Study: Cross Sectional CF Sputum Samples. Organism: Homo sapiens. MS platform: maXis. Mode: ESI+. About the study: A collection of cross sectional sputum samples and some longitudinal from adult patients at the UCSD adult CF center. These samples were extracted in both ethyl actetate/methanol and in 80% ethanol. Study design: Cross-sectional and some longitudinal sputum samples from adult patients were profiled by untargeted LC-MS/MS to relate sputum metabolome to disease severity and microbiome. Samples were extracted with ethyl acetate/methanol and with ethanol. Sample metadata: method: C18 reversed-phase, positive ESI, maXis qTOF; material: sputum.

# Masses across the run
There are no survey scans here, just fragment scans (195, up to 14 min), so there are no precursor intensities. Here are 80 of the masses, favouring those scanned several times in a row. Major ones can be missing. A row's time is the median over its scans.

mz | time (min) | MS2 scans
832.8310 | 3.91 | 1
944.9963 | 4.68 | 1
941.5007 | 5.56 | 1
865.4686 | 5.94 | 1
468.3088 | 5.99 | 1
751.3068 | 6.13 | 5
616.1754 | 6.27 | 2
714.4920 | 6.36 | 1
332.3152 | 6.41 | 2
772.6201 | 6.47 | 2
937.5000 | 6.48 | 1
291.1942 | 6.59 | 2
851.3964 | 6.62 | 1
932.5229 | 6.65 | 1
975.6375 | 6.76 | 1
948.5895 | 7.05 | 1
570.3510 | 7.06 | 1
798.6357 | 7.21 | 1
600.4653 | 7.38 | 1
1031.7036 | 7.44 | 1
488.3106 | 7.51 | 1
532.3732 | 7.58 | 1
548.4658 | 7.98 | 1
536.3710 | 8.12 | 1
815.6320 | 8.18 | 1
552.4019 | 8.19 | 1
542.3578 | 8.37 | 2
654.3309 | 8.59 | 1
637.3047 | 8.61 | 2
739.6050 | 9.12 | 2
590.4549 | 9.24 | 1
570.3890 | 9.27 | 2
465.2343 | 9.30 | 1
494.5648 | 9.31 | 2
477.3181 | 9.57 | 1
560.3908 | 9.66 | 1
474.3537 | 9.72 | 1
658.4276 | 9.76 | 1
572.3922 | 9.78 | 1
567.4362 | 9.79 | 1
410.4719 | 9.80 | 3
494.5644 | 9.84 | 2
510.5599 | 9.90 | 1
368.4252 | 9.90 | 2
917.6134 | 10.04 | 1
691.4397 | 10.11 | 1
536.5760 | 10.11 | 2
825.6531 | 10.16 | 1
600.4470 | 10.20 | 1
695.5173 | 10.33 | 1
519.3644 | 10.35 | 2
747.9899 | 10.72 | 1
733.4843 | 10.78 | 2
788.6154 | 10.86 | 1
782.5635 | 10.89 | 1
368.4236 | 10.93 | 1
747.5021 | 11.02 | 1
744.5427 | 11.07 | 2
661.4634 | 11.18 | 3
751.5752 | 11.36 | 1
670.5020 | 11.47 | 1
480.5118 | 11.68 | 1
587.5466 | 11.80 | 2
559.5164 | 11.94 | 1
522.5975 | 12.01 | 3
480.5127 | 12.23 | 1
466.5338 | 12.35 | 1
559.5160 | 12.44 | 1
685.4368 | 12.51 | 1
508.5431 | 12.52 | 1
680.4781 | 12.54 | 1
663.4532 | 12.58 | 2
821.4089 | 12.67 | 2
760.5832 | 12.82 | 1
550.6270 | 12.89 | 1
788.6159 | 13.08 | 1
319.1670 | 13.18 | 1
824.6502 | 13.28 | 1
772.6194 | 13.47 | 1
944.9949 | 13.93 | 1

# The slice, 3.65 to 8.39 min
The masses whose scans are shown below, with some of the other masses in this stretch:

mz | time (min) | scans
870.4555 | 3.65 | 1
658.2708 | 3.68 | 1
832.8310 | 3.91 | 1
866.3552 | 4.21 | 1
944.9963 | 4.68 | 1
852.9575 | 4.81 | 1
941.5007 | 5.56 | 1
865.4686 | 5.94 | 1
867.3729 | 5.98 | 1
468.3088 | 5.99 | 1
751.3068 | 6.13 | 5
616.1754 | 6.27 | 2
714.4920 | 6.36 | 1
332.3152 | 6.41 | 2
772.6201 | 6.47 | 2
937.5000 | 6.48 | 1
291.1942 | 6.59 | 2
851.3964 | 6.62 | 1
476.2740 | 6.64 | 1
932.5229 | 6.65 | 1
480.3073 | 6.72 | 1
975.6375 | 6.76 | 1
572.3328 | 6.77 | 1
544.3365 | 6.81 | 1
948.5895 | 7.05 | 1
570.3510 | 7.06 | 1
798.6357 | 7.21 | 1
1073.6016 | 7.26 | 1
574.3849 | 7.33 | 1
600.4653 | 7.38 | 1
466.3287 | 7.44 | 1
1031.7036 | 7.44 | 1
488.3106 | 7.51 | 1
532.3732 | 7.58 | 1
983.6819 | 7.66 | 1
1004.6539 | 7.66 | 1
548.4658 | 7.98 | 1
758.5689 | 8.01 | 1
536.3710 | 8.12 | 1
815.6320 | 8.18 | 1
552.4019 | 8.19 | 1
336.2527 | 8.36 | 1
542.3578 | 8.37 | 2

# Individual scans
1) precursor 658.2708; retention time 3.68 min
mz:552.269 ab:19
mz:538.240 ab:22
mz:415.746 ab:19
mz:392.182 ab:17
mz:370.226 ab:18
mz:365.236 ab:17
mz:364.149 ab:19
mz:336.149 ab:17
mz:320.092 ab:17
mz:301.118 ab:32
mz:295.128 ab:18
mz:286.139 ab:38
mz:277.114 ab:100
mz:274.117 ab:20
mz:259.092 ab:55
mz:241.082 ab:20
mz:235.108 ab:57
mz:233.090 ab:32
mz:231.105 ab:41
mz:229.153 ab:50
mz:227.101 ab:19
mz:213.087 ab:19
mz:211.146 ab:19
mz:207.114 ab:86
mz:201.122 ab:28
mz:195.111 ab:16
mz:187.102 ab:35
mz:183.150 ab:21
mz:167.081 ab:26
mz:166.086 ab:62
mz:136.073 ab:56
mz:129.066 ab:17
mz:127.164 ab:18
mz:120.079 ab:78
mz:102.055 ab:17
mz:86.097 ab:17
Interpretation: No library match. No confident formula. By mass alone: 102.055 C4H8NO2+, 86.097 C5H12N+.

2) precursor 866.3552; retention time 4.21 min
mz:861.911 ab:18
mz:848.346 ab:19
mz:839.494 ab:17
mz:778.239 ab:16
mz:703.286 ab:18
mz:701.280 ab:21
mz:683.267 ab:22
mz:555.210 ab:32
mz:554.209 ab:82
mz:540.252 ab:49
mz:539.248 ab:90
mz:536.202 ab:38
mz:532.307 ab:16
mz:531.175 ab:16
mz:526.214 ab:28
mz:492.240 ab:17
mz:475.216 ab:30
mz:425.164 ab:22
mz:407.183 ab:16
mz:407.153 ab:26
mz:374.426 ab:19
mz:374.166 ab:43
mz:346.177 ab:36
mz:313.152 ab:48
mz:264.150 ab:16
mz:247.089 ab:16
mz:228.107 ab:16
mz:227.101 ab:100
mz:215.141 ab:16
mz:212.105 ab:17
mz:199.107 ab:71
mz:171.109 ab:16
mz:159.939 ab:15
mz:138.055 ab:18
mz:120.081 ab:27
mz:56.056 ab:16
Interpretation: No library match. No confident formula. Neutral losses: H2O to 848.346. By mass alone: 120.081 C8H10N+.

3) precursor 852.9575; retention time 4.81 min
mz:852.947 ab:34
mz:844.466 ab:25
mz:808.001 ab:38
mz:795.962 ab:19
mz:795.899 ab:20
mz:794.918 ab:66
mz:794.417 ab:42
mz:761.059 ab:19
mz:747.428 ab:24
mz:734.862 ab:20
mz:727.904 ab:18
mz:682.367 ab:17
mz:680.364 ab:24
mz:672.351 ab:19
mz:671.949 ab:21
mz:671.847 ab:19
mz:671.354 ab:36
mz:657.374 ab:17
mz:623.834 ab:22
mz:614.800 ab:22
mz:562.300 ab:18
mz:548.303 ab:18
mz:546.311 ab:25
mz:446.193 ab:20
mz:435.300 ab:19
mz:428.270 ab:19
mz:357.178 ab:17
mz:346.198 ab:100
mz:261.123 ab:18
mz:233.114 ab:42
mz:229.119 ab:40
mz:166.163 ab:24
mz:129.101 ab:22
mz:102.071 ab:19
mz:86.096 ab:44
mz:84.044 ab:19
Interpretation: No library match. No confident formula. By mass alone: 86.096 C5H12N+, 84.044 C4H6NO+.

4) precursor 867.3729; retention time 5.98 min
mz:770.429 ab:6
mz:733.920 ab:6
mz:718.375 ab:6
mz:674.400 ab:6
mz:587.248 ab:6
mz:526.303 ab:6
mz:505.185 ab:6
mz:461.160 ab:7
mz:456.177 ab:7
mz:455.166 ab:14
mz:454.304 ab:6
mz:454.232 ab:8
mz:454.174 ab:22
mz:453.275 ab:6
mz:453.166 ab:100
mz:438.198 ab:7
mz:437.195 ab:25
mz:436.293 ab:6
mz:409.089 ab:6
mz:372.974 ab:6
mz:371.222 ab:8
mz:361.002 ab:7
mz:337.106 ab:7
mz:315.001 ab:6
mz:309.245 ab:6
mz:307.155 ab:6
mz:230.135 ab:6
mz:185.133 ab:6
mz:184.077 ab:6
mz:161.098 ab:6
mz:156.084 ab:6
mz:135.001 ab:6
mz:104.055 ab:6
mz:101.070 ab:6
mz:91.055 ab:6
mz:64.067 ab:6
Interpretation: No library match. No confident formula. By mass alone: 101.070 C4H9N2O+, 91.055 C7H7+.

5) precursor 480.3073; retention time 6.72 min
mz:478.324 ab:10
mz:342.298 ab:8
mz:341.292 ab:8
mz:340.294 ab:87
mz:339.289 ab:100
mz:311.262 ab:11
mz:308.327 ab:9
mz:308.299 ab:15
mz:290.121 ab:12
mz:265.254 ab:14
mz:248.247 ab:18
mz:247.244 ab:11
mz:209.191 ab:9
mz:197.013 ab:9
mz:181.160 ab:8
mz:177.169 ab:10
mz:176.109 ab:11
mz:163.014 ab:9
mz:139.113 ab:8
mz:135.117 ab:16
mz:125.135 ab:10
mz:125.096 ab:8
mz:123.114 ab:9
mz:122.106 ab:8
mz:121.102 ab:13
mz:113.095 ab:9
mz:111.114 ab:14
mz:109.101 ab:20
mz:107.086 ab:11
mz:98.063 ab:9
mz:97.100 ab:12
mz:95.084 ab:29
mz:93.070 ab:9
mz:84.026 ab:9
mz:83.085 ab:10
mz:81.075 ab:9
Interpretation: lysophosphatidylethanolamine; LPE 18:1; C23H46NO7P; [M+H]+.
Assigned peaks: 339.289 = C21H39O3+ | 311.262 = C22H33N+• | 265.254 = C18H33O+ | 209.191 = C14H25O+ | 181.160 = C12H21O+ | 135.117 = C10H15+ | 125.096 = C8H13O+ | 121.102 = C9H13+ | 109.101 = C8H13+ | 107.086 = C8H11+ | 95.084 = C7H11+ | 93.070 = C7H9+ | 83.085 = C6H11+

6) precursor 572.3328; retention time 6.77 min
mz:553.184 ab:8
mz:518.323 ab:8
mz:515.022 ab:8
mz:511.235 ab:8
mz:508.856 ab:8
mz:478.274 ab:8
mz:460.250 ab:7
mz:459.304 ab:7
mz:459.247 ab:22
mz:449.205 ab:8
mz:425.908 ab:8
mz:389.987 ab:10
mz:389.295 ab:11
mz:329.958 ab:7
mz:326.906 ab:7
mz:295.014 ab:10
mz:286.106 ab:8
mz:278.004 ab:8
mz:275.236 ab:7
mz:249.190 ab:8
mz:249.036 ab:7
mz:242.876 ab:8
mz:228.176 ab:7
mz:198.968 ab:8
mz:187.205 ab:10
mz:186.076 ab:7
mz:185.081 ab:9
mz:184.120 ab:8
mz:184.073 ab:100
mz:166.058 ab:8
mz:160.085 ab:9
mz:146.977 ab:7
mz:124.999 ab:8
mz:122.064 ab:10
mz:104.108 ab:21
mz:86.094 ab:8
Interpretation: Ion formula probably C29H51NO8P+.
Assigned peaks: 518.323 = C26H49NO7P+ | 478.274 = C26H41NO5P+ | 459.304 = C28H44O3P+ | 459.247 = C23H40O7P+ | 275.236 = C19H31O+ | 187.205 = C12H27O+ | 185.081 = C9H13O4+ | 184.073 = C5H15NO4P+ | 124.999 = C2H6O4P+

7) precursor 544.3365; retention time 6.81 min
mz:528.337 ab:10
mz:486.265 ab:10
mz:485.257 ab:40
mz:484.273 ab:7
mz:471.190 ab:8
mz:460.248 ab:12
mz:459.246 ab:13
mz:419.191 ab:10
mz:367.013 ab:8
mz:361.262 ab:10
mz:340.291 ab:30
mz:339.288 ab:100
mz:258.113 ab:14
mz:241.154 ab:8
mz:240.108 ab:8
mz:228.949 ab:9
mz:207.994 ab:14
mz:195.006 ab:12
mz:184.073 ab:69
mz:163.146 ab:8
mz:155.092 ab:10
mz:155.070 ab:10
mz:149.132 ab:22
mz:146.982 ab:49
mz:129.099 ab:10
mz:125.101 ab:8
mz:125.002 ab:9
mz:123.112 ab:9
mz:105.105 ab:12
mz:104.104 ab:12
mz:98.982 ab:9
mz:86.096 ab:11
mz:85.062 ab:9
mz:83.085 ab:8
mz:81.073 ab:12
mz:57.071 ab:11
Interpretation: A weak lead: LPC 18:1, C26H52NO7P, [M+Na]+.
Assigned peaks: 459.246 = C21H41NaO7P+ | 155.070 = C8H11O3+ | 149.132 = C11H17+ | 146.982 = C2H5NaO4P+ | 86.096 = C5H12N+ | 83.085 = C6H11+ | 57.071 = C4H9+

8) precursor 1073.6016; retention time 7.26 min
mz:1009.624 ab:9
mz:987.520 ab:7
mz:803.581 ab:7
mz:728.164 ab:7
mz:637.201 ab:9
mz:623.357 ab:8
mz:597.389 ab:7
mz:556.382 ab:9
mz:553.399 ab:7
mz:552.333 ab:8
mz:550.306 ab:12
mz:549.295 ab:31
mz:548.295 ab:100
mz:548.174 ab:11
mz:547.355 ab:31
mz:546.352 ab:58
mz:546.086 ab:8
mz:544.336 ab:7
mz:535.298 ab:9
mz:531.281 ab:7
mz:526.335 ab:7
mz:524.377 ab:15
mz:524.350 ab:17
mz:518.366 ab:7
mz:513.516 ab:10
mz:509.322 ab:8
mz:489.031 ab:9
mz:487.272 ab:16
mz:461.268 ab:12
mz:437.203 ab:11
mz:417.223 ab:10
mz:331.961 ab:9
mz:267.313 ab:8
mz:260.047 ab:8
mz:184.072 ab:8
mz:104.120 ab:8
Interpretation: The ion is C48H96N2NaO18P2+. Another ion of the same compound would help confirm this. Much of the strong signal is not assigned to this ion.

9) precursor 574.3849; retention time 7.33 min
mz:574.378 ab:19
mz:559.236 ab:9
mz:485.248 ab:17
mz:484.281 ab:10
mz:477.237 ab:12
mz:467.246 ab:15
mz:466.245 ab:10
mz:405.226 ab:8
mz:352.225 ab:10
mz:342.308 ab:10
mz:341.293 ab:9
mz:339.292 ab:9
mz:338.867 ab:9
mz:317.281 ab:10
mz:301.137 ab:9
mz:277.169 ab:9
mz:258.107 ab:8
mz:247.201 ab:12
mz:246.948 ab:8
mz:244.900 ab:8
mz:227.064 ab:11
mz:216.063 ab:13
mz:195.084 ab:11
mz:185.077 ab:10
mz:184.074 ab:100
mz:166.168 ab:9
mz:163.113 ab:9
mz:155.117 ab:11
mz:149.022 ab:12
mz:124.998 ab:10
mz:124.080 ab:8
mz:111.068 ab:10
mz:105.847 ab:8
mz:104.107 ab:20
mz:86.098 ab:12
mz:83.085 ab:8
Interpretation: Level 3: LPC 22:3 | C30H56NO7P | [M+H]+.
Assigned peaks: 352.225 = C16H35NO5P+ | 216.063 = C5H15NO6P+ | 184.074 = C5H15NO4P+ | 163.113 = C11H15O+ | 104.107 = C5H14NO+ | 83.085 = C6H11+

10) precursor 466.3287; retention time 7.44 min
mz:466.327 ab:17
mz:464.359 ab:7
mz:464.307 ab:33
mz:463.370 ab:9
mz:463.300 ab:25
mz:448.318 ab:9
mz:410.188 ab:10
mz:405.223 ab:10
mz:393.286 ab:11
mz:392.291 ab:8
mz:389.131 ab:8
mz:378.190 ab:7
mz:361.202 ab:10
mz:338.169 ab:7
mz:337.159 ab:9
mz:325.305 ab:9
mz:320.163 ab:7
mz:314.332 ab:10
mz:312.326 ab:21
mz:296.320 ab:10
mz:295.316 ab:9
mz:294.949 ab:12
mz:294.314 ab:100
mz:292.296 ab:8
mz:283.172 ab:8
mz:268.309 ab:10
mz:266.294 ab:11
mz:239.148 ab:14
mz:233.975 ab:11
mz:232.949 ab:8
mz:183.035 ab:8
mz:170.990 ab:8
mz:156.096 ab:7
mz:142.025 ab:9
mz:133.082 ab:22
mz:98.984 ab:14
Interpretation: Probably LPE O-18:1, C23H48NO6P, as [M+H]+.

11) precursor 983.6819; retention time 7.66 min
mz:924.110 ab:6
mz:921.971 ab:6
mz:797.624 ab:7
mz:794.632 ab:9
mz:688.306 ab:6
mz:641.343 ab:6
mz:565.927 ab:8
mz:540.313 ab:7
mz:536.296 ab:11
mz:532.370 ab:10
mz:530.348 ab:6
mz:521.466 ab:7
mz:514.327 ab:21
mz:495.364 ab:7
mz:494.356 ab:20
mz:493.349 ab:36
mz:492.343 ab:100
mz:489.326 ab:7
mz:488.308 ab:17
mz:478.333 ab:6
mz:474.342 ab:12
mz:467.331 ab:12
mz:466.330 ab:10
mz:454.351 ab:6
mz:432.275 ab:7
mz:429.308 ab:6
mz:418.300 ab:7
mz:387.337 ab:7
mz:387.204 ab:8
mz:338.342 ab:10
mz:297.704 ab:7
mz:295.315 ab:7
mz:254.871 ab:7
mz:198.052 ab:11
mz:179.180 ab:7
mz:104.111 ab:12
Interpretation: Ion formula probably C50H101N2O12P2+. Another ion of the same compound would help confirm this.
Assigned peaks: 514.327 = C27H49NO6P+ | 492.343 = C25H51NO6P+ | 454.351 = C26H48NO5+ | 338.342 = C22H44NO+ | 198.052 = C5H13NO5P+ | 179.180 = C13H23+

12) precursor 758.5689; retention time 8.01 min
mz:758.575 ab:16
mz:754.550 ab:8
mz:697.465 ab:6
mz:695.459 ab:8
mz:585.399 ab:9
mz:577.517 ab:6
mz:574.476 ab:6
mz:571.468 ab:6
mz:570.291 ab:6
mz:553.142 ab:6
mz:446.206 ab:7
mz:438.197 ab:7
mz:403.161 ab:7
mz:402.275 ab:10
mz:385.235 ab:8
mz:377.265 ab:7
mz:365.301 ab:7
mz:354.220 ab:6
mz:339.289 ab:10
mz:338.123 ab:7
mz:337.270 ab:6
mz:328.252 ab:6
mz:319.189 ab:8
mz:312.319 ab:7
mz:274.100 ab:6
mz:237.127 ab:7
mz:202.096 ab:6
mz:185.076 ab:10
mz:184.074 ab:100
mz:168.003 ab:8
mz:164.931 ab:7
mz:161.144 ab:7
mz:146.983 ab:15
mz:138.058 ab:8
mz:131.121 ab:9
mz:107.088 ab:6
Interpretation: [M+H]+ of PC 34:2, C42H80NO8P.
Assigned peaks: 758.575 = C42H81NO8P+ (precursor) | 577.517 = C37H69O4+ | 402.275 = C21H41NO4P+ | 339.289 = C21H39O3+ | 319.189 = C19H27O4+ | 237.127 = C17H17O+ | 184.074 = C5H15NO4P+ | 146.983 = C4H4O4P+

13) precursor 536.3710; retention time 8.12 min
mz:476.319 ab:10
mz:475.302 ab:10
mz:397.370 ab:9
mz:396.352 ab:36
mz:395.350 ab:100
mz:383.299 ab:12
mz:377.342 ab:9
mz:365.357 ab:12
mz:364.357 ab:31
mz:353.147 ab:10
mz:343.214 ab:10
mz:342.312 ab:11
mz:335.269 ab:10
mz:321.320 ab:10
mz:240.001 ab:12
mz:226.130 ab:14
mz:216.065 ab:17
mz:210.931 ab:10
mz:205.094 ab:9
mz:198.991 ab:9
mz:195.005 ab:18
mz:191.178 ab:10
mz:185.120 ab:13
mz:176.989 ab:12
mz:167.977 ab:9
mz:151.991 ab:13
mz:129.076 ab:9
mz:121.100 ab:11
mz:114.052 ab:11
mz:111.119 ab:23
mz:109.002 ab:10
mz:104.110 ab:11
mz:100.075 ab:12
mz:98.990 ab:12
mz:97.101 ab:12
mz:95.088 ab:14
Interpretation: Ion formula probably C27H55NO7P+.
Assigned peaks: 397.370 = C25H49O3+ | 395.350 = C25H47O3+ | 377.342 = C25H45O2+ | 364.357 = C24H46NO+ | 335.269 = C18H40O3P+ | 195.005 = C5H8O6P+ | 191.178 = C14H23+ | 185.120 = C13H15N+• | 121.100 = C9H13+ | 100.075 = C5H10NO+ | 97.101 = C7H13+

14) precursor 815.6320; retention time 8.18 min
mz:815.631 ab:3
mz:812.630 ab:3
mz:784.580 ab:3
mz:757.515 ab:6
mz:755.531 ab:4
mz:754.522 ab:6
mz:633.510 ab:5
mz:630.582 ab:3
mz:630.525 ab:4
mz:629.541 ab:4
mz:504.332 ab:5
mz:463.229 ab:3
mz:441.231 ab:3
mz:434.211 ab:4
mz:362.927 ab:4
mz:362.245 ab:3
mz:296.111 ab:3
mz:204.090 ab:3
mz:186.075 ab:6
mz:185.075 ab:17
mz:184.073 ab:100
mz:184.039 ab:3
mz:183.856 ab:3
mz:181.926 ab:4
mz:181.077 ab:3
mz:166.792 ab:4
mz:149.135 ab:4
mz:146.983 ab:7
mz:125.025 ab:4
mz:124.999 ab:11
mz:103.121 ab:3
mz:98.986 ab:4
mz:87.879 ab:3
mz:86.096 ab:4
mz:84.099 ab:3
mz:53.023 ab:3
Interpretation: A weak lead: PC 38:2, C46H88NO8P, [M+H]+. What was isolated is the M+1 isotope of that ion.

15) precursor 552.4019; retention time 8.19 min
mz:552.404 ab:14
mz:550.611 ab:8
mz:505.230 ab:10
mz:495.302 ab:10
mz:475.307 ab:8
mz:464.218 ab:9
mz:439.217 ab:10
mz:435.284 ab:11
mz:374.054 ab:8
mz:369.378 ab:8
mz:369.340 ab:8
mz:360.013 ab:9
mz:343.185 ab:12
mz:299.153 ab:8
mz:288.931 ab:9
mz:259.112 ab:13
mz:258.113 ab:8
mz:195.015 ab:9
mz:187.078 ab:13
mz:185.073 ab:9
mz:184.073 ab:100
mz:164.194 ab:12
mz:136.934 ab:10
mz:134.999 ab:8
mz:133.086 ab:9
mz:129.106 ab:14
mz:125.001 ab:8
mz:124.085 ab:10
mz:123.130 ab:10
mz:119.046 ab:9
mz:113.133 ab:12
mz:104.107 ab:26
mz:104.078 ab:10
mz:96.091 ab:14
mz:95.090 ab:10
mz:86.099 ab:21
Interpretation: LPC 20:0, C28H58NO7P, [M+H]+; lysophosphatidylcholine by its class-specific fragments.
Assigned peaks: 552.404 = C28H59NO7P+ (precursor) | 435.284 = C22H44O6P+ | 184.073 = C5H15NO4P+ | 125.001 = C2H6O4P+ | 113.133 = C8H17+ | 104.107 = C5H14NO+

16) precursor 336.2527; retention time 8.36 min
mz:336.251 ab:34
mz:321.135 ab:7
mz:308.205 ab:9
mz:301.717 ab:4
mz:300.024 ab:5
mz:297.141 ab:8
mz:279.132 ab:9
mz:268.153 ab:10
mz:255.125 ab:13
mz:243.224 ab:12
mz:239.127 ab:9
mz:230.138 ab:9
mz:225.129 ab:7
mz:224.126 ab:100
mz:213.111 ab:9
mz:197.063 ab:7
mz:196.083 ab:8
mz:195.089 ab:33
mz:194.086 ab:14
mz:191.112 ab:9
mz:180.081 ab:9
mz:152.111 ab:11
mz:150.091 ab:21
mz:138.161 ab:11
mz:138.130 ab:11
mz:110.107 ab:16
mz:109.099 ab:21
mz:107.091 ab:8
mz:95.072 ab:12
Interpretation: The ion is C20H34NO3+.

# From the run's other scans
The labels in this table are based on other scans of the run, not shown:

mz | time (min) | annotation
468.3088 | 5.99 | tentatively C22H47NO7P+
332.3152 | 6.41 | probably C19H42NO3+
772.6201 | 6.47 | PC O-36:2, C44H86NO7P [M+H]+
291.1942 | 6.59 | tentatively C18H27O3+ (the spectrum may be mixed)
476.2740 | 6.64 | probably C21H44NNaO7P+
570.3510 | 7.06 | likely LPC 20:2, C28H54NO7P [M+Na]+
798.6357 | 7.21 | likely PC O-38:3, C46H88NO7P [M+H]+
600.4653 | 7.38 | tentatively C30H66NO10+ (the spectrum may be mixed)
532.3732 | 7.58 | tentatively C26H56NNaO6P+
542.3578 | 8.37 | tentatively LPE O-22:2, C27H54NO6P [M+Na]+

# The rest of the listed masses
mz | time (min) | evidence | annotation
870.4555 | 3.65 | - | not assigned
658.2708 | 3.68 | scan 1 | not assigned
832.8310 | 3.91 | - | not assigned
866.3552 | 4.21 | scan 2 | not assigned
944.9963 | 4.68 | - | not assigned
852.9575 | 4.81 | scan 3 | not assigned
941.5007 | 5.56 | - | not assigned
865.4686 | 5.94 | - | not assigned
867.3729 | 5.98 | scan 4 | not assigned
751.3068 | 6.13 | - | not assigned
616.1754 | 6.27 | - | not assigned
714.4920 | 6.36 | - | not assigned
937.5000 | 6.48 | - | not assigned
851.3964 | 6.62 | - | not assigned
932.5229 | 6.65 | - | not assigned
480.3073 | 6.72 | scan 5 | LPE 18:1, C23H46NO7P [M+H]+
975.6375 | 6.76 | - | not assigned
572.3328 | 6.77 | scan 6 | tentatively C29H51NO8P+
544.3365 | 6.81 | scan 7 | tentatively LPC 18:1, C26H52NO7P [M+Na]+
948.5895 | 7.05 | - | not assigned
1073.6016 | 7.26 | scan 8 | probably C48H96N2NaO18P2+ (the spectrum may be mixed)
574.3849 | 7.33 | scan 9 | LPC 22:3, C30H56NO7P [M+H]+
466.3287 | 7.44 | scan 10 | likely LPE O-18:1, C23H48NO6P [M+H]+
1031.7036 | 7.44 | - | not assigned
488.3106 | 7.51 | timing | probably [M+Na]+ of the molecule that gives 466.3287 (likely LPE O-18:1)
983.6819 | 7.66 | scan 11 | tentatively C50H101N2O12P2+
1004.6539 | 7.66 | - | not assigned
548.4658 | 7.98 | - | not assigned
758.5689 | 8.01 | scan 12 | PC 34:2, C42H80NO8P [M+H]+
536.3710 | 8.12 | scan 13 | tentatively C27H55NO7P+
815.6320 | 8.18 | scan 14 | perhaps an isotope peak of C46H89NO8P+
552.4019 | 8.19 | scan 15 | LPC 20:0, C28H58NO7P [M+H]+
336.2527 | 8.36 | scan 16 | probably C20H34NO3+

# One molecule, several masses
- At 7.44 min, 2 masses probably come from one molecule, likely LPE O-18:1 (C23H48NO6P): 466.3287 [M+H]+ and 488.3106 [M+Na]+.